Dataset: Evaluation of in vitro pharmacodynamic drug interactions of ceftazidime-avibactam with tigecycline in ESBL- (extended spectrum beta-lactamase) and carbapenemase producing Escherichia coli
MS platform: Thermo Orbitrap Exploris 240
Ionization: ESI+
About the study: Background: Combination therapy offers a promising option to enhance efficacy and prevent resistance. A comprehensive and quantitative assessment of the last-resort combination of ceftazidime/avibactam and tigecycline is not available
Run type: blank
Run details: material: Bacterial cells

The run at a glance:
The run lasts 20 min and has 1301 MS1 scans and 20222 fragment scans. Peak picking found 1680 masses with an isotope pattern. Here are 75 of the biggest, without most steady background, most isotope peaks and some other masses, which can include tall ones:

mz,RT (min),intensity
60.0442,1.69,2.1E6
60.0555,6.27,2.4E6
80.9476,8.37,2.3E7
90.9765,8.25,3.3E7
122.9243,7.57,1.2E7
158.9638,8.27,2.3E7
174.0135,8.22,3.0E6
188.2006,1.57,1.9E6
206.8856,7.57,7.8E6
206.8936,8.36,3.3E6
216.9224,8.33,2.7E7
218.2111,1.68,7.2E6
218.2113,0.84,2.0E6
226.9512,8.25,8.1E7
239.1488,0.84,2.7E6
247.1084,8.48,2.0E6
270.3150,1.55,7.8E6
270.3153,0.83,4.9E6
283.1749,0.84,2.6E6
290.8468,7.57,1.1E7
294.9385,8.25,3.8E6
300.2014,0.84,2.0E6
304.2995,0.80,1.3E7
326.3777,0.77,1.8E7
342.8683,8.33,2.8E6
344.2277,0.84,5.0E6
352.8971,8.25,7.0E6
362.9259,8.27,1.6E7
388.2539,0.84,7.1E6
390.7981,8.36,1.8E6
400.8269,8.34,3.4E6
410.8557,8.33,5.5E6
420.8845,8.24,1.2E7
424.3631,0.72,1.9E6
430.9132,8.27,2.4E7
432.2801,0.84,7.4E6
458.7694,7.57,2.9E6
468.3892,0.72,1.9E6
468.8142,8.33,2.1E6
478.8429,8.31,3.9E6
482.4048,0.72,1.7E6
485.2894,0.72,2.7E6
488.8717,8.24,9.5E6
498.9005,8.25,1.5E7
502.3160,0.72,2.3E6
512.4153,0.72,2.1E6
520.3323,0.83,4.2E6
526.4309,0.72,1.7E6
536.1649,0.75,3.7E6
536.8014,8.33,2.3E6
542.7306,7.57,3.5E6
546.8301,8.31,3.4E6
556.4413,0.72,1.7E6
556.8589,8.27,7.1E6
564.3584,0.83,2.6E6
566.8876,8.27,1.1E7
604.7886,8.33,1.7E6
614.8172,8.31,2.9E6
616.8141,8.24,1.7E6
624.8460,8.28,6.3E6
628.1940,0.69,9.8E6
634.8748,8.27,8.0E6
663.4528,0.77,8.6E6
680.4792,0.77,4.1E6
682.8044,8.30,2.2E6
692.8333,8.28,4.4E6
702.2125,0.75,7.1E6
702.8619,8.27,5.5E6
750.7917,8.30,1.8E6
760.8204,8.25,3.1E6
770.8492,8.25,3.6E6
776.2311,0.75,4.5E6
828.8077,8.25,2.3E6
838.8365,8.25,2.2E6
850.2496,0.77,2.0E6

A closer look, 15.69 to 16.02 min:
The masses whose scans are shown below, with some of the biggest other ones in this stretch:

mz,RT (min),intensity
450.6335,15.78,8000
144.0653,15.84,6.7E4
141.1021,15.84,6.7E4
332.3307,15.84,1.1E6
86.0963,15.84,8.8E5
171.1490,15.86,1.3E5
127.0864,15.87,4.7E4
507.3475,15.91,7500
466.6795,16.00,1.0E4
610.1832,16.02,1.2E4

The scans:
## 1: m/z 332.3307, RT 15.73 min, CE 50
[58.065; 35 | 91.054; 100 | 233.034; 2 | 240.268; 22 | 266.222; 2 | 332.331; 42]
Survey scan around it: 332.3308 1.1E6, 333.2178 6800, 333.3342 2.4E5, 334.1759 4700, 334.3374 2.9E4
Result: The ion is C23H42N+. Estimated probability 1.00. Likely class: Benzene and substituted derivatives.

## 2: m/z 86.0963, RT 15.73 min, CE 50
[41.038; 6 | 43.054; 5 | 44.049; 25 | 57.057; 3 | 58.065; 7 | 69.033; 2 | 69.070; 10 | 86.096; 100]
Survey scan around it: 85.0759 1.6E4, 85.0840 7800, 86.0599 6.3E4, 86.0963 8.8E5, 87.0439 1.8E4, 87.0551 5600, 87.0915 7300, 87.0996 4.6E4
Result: Assigned product ions: 69.070 C5H9+, 58.065 C3H8N+, 44.049 C2H6N+, 41.038 C3H5+. The ion is C5H12N+. May be an in-source fragment. Estimated probability 1.00.

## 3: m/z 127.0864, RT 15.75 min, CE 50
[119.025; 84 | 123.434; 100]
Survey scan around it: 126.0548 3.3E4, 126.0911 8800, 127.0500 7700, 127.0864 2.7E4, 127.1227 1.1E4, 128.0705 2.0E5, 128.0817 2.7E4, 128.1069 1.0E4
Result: Tentative composition C6H11N2O+. Another ion of the same compound would help confirm this. Much of the strong signal is not assigned to this ion.

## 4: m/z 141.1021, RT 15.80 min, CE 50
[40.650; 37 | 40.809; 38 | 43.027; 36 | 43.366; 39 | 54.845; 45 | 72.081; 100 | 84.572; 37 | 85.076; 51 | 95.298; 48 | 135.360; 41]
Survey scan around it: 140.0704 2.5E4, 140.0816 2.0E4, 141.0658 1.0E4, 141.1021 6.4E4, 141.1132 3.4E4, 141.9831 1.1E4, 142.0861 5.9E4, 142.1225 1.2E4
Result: Fragments: 85.076 C4H9N2+, 72.081 C4H10N+. C7H13N2O+; most likely C7H12N2O as [M+H]+. No structure assigned. Much of the strong signal is not assigned to this ion. The spectrum may be mixed.

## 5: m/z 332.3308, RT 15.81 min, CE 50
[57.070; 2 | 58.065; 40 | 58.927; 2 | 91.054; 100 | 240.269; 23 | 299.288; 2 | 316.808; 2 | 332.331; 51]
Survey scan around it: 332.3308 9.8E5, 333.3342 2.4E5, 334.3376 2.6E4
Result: Assigned ions: 91.054 C7H7+, 58.065 C3H8N+. The ion is C23H42N+. Estimated probability 1.00.

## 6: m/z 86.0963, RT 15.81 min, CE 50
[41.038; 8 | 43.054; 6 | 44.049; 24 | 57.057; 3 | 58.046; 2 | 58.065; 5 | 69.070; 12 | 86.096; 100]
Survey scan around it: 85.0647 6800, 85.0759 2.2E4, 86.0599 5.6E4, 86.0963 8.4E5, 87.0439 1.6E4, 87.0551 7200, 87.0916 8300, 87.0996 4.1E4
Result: The ion is C5H12N+. Estimated probability 1.00.

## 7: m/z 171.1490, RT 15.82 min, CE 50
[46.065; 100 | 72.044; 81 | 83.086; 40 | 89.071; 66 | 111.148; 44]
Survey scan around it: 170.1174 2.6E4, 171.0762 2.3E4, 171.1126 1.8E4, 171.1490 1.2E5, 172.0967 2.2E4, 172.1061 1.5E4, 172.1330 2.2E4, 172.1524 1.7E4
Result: Fragments: 72.044 C3H6NO+, 46.065 C2H8N+. C9H19N2O+; most likely C9H18N2O as [M+H]+. No structure assigned. Estimated probability 0.92.
Possible structures for C9H18N2O [M+H]+ (probability):
3-Cyclohexyl-1,1-dimethylurea, CN(C)C(=O)NC1CCCCC1, p=0.28
not listed, p=0.72

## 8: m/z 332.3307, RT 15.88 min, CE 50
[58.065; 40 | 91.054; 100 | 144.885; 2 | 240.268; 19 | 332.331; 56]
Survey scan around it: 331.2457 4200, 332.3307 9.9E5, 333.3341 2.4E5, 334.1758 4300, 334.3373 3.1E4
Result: Assigned ions: 91.054 C7H7+, 58.065 C3H8N+. [M]+ of C23H42N: Benzyl-dimethyl-tetradecylammonium, CCCCCCCCCCCCCC[N+](C)(C)Cc1ccccc1, or an isomer much like it. Estimated probability 0.96.

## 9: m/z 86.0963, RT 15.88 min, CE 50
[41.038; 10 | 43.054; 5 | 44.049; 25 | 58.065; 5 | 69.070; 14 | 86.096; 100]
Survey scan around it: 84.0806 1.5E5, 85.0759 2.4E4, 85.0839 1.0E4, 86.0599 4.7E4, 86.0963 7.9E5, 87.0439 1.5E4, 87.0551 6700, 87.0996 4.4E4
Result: Assigned ions: 69.070 C5H9+, 44.049 C2H6N+, 43.054 C3H7+, 41.038 C3H5+. The ion is C5H12N+. Estimated probability 1.00.

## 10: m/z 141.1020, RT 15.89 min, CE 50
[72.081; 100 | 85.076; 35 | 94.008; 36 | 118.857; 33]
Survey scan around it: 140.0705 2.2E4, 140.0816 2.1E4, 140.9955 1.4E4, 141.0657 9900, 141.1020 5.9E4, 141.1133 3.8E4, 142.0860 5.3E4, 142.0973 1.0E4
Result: Fragments: 85.076 C4H9N2+, 72.081 C4H10N+. The ion is C7H13N2O+. Estimated probability 0.97.

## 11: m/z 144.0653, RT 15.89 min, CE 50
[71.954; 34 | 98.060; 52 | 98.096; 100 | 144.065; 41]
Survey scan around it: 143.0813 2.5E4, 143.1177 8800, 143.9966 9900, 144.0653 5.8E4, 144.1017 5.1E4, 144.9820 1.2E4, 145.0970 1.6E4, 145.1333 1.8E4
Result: Neutral losses: CH2O2 to 98.060. Tentative composition C6H10NO3+. Much of the strong signal is not assigned to this ion. The spectrum may be mixed.

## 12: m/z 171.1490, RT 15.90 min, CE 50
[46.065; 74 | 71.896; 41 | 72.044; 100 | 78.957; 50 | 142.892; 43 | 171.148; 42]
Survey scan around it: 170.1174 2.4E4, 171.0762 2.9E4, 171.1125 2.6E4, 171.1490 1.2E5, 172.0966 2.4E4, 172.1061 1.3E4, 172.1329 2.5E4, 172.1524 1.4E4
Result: Assigned ions: 72.044 C3H6NO+, 46.065 C2H8N+. The ion is C9H19N2O+. Estimated probability 0.94.

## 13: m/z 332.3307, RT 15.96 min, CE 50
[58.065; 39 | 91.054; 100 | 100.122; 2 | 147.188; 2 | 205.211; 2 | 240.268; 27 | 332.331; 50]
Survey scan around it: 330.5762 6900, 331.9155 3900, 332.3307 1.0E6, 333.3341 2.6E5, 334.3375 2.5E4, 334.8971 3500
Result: Peaks explained: 91.054 C7H7+, 58.065 C3H8N+. The ion is C23H42N+. Estimated probability 1.00.

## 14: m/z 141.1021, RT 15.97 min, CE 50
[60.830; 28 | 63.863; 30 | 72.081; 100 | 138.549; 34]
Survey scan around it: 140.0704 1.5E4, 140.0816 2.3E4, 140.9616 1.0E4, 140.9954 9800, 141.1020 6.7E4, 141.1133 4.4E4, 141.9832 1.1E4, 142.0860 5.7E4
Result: C7H13N2O+; most likely C7H12N2O as [M+H]+. No structure assigned. A better scan would help confirm this. Estimated probability 0.76. The spectrum may be mixed.

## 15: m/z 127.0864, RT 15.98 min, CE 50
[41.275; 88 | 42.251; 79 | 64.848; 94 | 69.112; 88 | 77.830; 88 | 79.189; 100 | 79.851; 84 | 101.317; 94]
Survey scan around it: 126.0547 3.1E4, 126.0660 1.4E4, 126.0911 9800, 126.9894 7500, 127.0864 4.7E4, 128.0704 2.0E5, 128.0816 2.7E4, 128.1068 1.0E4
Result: The ion is C6H11N2O+. Another ion of the same compound would help confirm this. Much of the strong signal is not assigned to this ion.

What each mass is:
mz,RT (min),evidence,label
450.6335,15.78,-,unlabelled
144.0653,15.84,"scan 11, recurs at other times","tentatively C6H10NO3+ (the spectrum may be mixed) (perhaps background, or a peak's tail)"
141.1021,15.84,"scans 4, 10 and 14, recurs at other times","probably C7H12N2O [M+H]+ (the spectrum may be mixed) (perhaps background, or a peak's tail)"
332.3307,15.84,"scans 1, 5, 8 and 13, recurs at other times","Benzyl-dimethyl-tetradecylammonium or an isomer, C23H42N [M]+, usually a lab contaminant (perhaps background, or a peak's tail)"
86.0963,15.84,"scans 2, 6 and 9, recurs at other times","C5H12N+ (perhaps background, or a peak's tail)"
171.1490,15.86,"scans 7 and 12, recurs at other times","probably C9H18N2O [M+H]+ (perhaps background, or a peak's tail)"
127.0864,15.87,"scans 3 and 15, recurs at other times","tentatively C6H11N2O+ (the spectrum may be mixed) (perhaps background, or a peak's tail)"
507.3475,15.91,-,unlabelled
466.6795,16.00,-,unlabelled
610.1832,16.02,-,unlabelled